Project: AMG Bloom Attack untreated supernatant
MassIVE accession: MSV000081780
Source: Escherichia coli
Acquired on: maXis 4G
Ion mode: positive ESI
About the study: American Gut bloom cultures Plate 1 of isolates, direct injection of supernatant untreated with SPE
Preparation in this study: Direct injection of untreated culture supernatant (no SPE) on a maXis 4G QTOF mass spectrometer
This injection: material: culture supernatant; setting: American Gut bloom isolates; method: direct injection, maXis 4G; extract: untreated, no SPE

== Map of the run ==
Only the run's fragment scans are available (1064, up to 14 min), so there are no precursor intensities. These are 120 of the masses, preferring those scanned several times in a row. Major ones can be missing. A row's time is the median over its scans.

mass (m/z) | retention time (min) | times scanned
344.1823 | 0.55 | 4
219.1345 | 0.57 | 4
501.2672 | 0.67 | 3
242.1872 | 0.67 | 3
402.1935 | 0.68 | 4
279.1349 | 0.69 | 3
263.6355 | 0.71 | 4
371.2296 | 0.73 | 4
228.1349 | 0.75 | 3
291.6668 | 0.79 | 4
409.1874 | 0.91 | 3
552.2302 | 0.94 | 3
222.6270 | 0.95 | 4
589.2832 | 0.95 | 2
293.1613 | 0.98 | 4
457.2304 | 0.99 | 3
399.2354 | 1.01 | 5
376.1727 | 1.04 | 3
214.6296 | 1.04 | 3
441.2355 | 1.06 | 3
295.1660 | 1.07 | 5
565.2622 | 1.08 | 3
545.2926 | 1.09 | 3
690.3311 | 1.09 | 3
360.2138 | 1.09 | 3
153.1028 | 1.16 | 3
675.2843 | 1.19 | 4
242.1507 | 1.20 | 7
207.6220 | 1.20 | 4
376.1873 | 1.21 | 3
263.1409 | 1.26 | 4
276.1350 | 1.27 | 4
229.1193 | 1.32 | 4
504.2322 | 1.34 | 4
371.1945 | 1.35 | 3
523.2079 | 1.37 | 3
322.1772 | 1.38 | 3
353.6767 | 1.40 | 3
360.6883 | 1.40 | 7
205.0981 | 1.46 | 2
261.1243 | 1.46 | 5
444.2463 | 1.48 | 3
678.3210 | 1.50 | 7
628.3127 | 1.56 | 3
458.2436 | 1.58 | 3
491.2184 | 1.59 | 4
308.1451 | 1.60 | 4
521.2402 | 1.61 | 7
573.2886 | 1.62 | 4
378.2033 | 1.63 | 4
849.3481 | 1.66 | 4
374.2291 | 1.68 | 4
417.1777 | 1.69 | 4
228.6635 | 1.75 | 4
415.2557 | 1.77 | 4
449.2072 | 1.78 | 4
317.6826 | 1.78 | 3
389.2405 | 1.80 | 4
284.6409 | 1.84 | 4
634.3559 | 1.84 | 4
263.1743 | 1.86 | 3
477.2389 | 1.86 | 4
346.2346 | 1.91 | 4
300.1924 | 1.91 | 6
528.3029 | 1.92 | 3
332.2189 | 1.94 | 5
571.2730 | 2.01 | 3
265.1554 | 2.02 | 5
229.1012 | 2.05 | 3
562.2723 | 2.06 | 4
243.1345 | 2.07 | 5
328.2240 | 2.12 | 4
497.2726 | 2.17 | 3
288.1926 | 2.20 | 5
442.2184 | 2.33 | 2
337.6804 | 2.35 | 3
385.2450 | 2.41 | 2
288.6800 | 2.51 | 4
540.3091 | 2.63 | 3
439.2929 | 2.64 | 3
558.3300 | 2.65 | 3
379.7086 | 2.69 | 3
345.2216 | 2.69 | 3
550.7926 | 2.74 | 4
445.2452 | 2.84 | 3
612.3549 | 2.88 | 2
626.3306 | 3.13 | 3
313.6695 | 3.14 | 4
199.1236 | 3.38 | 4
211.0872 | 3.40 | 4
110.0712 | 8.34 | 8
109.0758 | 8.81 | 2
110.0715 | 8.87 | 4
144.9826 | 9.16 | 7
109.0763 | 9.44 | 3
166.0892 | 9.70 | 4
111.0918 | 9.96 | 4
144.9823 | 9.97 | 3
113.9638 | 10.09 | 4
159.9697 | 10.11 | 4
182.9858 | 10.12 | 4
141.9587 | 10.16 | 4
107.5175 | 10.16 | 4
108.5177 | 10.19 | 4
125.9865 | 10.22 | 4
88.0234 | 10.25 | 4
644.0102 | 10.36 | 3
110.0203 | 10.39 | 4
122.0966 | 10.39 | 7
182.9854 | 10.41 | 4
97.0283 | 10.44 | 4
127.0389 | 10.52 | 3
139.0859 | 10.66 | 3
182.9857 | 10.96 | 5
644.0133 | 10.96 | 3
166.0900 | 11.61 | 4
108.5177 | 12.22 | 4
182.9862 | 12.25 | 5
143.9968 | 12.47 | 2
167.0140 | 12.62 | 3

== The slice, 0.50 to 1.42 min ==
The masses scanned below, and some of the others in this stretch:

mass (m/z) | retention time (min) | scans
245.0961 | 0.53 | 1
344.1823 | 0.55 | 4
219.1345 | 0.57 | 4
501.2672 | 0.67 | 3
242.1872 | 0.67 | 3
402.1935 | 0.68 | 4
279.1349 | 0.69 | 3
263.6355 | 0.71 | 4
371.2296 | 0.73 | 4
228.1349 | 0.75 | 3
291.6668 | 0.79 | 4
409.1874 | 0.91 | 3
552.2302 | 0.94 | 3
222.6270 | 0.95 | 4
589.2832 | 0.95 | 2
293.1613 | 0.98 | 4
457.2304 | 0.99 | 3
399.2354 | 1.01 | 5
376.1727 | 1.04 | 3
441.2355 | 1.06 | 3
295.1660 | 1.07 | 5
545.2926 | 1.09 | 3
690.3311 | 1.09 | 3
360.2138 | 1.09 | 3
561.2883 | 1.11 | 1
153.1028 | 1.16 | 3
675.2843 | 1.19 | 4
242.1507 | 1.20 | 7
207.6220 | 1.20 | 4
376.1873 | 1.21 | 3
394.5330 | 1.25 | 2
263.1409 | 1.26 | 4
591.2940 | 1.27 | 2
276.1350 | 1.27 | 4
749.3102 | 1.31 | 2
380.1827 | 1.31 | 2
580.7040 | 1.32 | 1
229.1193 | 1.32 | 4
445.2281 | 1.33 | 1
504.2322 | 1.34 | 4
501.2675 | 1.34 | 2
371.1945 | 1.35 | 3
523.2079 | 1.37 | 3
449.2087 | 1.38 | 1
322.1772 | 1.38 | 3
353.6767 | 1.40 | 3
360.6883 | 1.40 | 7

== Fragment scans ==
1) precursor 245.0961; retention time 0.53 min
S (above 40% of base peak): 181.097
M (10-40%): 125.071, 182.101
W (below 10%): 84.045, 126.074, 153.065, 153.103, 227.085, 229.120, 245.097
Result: The ion is C10H17N2O3S+.
Assigned peaks: 245.097: precursor; 181.097: C9H13N2O2+ (loss of CH4OS); 125.071: C6H9N2O+ (loss of C4H8O2S)

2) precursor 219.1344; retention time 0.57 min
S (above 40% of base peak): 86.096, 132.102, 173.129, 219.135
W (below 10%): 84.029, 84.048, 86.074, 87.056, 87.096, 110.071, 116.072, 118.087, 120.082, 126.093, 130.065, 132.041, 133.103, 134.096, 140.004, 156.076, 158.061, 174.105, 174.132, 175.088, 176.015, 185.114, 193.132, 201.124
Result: Likely formula C9H18N2O4 ([M+H]+, ion C9H19N2O4+).
Assigned peaks: 219.135: precursor; 201.124: C9H17N2O3+ (loss of H2O); 173.129: C8H17N2O2+ (loss of CH2O2); 132.102: C6H14NO2+ (loss of C3H5NO2); 86.096: C5H12N+ (loss of C4H7NO4)

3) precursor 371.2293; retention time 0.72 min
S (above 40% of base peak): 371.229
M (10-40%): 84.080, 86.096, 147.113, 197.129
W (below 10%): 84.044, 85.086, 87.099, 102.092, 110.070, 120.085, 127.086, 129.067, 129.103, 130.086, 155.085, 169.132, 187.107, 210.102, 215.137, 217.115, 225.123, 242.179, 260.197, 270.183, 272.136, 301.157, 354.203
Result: The ion is C17H31N4O5+. Likely class: Polypeptides.
Assigned peaks: 371.229: precursor; 354.203: C17H28N3O5+ (loss of NH3); 260.197: C12H26N3O3+ (loss of C5H5NO2); 225.123: C11H17N2O3+ (loss of C6H14N2O2); 197.129: C10H17N2O2+ (loss of C7H14N2O3); 187.107: C8H15N2O3+ (loss of C9H16N2O2); 155.085: C12H11+; 147.113: C6H15N2O2+; 130.086: C6H12NO2+; 129.103: C6H13N2O+; 127.086: C6H11N2O+; 102.092: C5H12NO+; 86.096: C5H12N+; 84.080: C5H10N+; 84.044: C4H6NO+
Ranked candidates: Pyroglutamylisoleucyllysine, CCC(C)C(NC(=O)C1CCC(=O)N1)C(=O)NC(CCCCN)C(=O)O as [M+H]+ (0.21); PyroGlu-Leu-Lys, CC(C)CC(NC(=O)C1CCC(=O)N1)C(=O)NC(CCCCN)C(=O)O as [M+H]+ (0.07); glutamylisoleucyllysine, CCC(C)C(NC(=O)C(N)CCC(=O)O)C(=O)NC(CCCCN)C(=O)O as [M+H-H2O]+ (0.04); glutamylleucyllysine, CC(C)CC(NC(=O)C(N)CCC(=O)O)C(=O)NC(CCCCN)C(=O)O as [M+H-H2O]+ (0.04); not listed (0.64)

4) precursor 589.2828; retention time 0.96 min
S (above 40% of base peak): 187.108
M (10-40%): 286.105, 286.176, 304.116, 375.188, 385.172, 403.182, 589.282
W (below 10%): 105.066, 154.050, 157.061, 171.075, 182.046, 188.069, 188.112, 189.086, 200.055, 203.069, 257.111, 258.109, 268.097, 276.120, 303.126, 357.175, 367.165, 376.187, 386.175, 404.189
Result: Likely formula C24H40N6O11 ([M+H]+, ion C24H41N6O11+).
Assigned peaks: 589.282: precursor; 403.182: C16H27N4O8+ (loss of C8H14N2O3); 385.172: C16H25N4O7+; 376.187: C19H26N3O5+; 375.188: C15H27N4O7+; 304.116: C13H20O8+•; 286.176: C13H24N3O4+; 286.105: C13H18O7+•; 268.097: C16H14NO3+; 187.108: C8H15N2O3+; 157.061: C6H9N2O3+; 105.066: C3H9N2O2+
Ranked candidates for C24H40N6O11 [M+H]+: CC(NC(=O)C1CCCN1C(=O)C(NC(=O)C(NC(=O)C(CC(=O)O)NC(=O)C(N)CO)C(C)O)C(C)C)C(=O)O (in silico) (0.11); not listed (0.89)

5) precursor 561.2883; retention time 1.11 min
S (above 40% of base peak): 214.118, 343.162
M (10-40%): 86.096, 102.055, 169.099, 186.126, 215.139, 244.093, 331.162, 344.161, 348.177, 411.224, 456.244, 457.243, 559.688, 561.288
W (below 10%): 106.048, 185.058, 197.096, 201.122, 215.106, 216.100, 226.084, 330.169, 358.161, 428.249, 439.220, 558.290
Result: Likely formula C23H40N6O10 ([M+H]+, ion C23H41N6O10+). Likely class: Carboxylic acids and derivatives.
Assigned peaks: 561.288: precursor; 457.243: C21H35N3O8+•; 456.244: C20H34N5O7+ (loss of C3H7NO3); 439.220: C20H31N4O7+ (loss of C3H10N2O3); 428.249: C18H38NO10+ (loss of C5H3N5); 358.161: C15H24N3O7+; 348.177: C14H26N3O7+; 343.162: C14H23N4O6+; 331.162: C15H25NO7+•; 244.093: C9H14N3O5+; 215.139: C10H19N2O3+; 215.106: C14H15O2+; 214.118: C9H16N3O3+; 197.096: C14H13O+; 102.055: C4H8NO2+; 86.096: C5H12N+
Ranked candidates for C23H40N6O10 [M+H]+: CCC(C)C(NC(=O)C(CCC(=O)O)NC(=O)C(CC(N)=O)NC(=O)C(N)C(C)C)C(=O)NC(CO)C(=O)O (in silico) (0.15); not listed (0.85)

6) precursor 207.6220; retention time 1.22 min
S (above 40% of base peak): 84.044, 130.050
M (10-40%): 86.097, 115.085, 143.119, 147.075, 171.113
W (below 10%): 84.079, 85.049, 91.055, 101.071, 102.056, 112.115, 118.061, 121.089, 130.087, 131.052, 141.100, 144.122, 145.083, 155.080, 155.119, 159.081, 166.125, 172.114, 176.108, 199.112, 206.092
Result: Formula: undetermined. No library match.

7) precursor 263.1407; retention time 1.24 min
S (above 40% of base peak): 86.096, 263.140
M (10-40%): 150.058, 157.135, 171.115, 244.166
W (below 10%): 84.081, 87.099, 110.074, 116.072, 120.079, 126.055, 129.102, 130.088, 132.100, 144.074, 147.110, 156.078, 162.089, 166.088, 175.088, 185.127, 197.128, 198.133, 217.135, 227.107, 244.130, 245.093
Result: Fragments with one fitting formula: 86.096 C5H12N+, 84.081 C5H10N+. Possible markers: 86.096 (leucine or isoleucine immonium). Formula: undetermined. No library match.

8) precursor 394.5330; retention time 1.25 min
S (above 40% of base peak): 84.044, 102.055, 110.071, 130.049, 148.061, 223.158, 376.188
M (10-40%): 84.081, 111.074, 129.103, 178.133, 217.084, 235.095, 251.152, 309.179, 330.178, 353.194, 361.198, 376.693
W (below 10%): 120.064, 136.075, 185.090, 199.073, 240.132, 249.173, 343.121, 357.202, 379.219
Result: Fragments with one fitting formula: 136.075 C8H10NO+, 129.103 C6H13N2O+, 110.071 C5H8N3+, 102.055 C4H8NO2+, 84.081 C5H10N+, 84.044 C4H6NO+. Possible markers: 110.071 (histidine immonium), 84.081 (lysine or pipecolate immonium), 84.044 (glutamate or glutamine fragment). Formula: undetermined. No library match.

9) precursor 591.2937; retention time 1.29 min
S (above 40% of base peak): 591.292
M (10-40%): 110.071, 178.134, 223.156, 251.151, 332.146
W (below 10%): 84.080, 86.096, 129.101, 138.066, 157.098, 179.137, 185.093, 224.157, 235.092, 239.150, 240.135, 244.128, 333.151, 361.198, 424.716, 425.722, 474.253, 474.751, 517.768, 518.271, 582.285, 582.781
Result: Fragments with one fitting formula: 110.071 C5H8N3+, 86.096 C5H12N+, 84.080 C5H10N+. Possible markers: 110.071 (histidine immonium). Formula: undetermined. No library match.

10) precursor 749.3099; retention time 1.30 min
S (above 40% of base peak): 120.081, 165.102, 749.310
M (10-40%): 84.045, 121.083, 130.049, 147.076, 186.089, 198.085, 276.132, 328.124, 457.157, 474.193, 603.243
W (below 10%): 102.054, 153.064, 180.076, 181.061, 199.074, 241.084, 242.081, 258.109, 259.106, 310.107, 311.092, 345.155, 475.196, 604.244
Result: Likely formula C32H44N8O13 ([M+H]+, ion C32H45N8O13+).
Assigned peaks: 749.310: precursor; 474.193: C16H32N3O13+; 328.124: C11H22NO10+; 310.107: C18H16NO4+; 259.106: C10H11N8O+; 242.081: C14H12NO3+; 241.084: C11H9N6O+; 199.074: C9H7N6+; 181.061: C8H9N2O3+; 180.076: C8H10N3O2+; 165.102: C9H13N2O+; 147.076: C5H11N2O3+; 130.049: C5H8NO3+; 120.081: C8H10N+; 102.054: C4H8NO2+; 84.045: C4H6NO+
Ranked candidates: C=C(NC(=O)C(CCC(N)=O)NC(=O)C(N)Cc1ccccc1)C(=O)NC(CCC(=O)O)C(=O)NC(CCC(=O)O)C(=O)NC(CCC(N)=O)C(=O)O as [M+H]+ (in silico) (0.16); NC(=O)CCC(NC(=O)C(CCC(=O)O)NC(=O)C(CCC(=O)O)NC(=O)C(CO)NC(=O)C(CCC(N)=O)NC(=O)C(N)Cc1ccccc1)C(=O)O as [M+H-H2O]+ (0.10); not listed (0.74)

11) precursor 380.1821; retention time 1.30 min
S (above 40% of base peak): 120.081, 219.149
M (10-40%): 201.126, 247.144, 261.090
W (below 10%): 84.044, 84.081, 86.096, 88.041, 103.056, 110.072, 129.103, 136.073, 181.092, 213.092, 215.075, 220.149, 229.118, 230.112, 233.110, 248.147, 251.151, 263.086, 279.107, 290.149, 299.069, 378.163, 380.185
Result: Likely formula C18H25N3O6 ([M+H]+, ion C18H26N3O6+).
Assigned peaks: 380.185: precursor; 261.090: C16H11N3O+•; 247.144: C14H19N2O2+ (loss of C4H7NO4); 229.118: C10H17N2O4+ (loss of C8H9NO2); 219.149: C13H19N2O+ (loss of C5H7NO5); 213.092: C14H13O2+ (loss of C4H13N3O4); 201.126: C12H15N3+•; 136.073: C3H10N3O3+; 129.103: C6H13N2O+; 120.081: C8H10N+; 86.096: C5H12N+; 84.081: C5H10N+; 84.044: C4H6NO+
Ranked candidates for C18H25N3O6 [M+H]+: Phe-Val-Asp, CC(C)C(NC(=O)C(N)Cc1ccccc1)C(=O)NC(CC(=O)O)C(=O)O (0.19); not listed (0.81)

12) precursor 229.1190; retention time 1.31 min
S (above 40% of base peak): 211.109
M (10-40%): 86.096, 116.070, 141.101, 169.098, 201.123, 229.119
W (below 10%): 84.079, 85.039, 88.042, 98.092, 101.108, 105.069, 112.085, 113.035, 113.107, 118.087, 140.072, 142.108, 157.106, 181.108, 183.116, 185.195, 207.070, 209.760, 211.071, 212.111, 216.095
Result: The ion is C10H17N2O4+. A better scan would help confirm this.

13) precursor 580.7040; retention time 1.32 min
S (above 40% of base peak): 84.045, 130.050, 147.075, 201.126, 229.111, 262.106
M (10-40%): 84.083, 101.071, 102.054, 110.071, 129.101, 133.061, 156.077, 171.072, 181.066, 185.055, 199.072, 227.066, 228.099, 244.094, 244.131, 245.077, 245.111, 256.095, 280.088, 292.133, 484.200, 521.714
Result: Fragments with one fitting formula: 156.077 C6H10N3O2+, 130.050 C5H8NO3+, 101.071 C4H9N2O+. Formula: undetermined. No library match.

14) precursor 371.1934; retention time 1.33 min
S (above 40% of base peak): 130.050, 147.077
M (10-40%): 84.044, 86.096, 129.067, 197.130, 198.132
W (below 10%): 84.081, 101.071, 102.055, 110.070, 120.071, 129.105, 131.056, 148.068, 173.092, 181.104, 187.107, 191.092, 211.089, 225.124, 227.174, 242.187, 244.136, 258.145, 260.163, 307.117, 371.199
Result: Likely formula C16H26N4O6 ([M+H]+, ion C16H27N4O6+).
Assigned peaks: 225.124: C11H17N2O3+ (loss of C5H10N2O3); 187.107: C8H15N2O3+ (loss of C8H12N2O3); 173.092: C7H13N2O3+ (loss of C9H14N2O3); 147.077: C5H11N2O3+; 130.050: C5H8NO3+; 129.067: C5H9N2O2+; 102.055: C4H8NO2+; 101.071: C4H9N2O+; 86.096: C5H12N+; 84.044: C4H6NO+
Ranked candidates for C16H26N4O6 [M+H]+: CC(C)CC(NC(=O)C1CCC(=O)N1)C(=O)NC(CCC(N)=O)C(=O)O (in silico) (0.07); CCC(C)C(NC(=O)C1CCC(=O)N1)C(=O)NC(CCC(N)=O)C(=O)O (in silico) (0.05); not listed (0.88)

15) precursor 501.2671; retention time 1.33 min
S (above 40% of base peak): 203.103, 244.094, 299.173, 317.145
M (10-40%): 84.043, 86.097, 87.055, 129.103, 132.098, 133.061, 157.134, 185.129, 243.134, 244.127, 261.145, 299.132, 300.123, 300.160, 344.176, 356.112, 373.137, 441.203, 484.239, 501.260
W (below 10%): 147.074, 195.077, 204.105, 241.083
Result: Tentative composition C21H37N6O8+.
Assigned peaks: 484.239: C21H34N5O8+ (loss of NH3); 317.145: C12H21N4O6+ (loss of C9H16N2O2); 300.160: C18H22NO3+; 299.173: C15H25NO5+•; 244.127: C8H16N6O3+•; 244.094: C11H16O6+•; 243.134: C11H19N2O4+; 241.083: C11H9N6O+; 195.077: C9H11N2O3+; 185.129: C9H17N2O2+; 157.134: C8H17N2O+; 133.061: C4H9N2O3+; 129.103: C6H13N2O+; 87.055: C3H7N2O+; 86.097: C5H12N+

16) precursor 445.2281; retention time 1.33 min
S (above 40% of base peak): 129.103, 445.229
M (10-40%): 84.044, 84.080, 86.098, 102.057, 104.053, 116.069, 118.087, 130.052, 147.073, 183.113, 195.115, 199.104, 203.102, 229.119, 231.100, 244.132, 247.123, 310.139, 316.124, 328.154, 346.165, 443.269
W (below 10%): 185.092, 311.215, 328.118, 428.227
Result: Fragments with one fitting formula: 129.103 C6H13N2O+, 118.087 C5H12NO2+, 84.044 C4H6NO+. Possible markers: 84.044 (glutamate or glutamine fragment). Formula: undetermined. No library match.

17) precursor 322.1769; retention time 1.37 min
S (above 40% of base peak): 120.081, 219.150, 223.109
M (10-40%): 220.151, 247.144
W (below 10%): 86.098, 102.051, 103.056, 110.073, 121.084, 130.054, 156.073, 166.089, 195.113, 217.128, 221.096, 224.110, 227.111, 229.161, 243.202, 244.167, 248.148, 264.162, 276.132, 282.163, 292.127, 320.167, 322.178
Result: [M+H]+ of C16H23N3O4; probably Val-Phe-Gly, CC(C)C(N)C(=O)NC(Cc1ccccc1)C(=O)NCC(=O)O or a near isomer.
Assigned peaks: 322.178: precursor; 247.144: C14H19N2O2+ (loss of C2H5NO2); 219.150: C13H19N2O+ (loss of C3H5NO3); 120.081: C8H10N+

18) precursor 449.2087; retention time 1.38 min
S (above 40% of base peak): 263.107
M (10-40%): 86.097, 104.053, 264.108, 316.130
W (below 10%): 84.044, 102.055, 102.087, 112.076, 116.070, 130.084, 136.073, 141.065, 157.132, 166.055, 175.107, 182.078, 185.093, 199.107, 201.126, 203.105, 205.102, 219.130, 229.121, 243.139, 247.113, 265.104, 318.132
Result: Tentative composition C18H33N4O7S+. A better scan would help confirm this.
Assigned peaks: 265.104: C9H17N2O7+ (loss of C9H16N2S); 263.107: C10H19N2O4S+ (loss of C8H14N2O3); 243.139: C16H19O2+; 199.107: C9H15N2O3+; 185.093: C8H13N2O3+; 182.078: C4H12N3O5+; 141.065: C6H9N2O2+; 116.070: C5H10NO2+; 112.076: C6H10NO+; 104.053: C4H10NS+; 102.055: C4H8NO2+; 86.097: C5H12N+; 84.044: C4H6NO+
Ranked candidates for C18H32N4O7S [M+H]+: CSCCC(NC(=O)C(NC(=O)C(N)C(C)O)C(C)O)C(=O)N1CCCC1C(=O)O (0.24); not listed (0.76)

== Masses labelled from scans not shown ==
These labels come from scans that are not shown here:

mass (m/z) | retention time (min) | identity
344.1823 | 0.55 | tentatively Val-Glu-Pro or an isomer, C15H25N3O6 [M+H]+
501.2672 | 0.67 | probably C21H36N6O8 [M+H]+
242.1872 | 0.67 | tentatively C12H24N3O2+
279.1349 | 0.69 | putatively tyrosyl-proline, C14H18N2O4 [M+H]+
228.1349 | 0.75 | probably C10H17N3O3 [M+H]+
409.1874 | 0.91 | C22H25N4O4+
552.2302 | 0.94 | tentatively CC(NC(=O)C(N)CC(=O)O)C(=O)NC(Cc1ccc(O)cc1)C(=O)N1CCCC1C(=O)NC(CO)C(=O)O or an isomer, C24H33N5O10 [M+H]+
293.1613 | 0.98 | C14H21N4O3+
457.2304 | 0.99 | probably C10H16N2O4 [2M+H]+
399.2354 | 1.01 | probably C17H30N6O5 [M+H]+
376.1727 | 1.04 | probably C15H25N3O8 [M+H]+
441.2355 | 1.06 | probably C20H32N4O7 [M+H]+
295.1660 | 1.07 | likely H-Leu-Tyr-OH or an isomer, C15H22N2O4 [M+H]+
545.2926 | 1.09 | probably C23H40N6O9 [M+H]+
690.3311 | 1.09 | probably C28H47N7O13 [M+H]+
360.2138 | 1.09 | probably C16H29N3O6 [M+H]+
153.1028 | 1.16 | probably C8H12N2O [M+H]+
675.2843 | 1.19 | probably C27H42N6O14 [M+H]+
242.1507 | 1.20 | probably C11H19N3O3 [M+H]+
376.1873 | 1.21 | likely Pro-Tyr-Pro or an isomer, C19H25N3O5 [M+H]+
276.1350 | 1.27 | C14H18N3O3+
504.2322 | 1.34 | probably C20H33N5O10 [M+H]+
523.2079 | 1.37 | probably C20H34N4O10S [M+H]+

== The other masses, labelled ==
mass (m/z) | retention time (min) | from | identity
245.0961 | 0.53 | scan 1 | C10H17N2O3S+
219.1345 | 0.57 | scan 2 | probably C9H18N2O4 [M+H]+
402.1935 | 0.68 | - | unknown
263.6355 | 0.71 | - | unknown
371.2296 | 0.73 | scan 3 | C17H31N4O5+
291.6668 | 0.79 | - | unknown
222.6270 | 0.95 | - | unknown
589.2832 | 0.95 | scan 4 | probably C24H40N6O11 [M+H]+
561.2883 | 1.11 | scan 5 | probably C23H40N6O10 [M+H]+
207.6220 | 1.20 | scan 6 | unknown
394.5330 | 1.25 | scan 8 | unknown
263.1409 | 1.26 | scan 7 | unknown
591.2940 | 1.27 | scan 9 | unknown
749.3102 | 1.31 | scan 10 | probably C32H44N8O13 [M+H]+
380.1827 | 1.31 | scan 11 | probably C18H25N3O6 [M+H]+
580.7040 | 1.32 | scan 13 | unknown
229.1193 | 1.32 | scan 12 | probably C10H17N2O4+
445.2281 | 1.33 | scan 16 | unknown
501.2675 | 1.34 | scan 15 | tentatively C21H37N6O8+
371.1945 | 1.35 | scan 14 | probably C16H26N4O6 [M+H]+
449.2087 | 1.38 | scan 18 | tentatively C18H33N4O7S+
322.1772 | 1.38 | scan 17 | likely Val-Phe-Gly or an isomer, C16H23N3O4 [M+H]+
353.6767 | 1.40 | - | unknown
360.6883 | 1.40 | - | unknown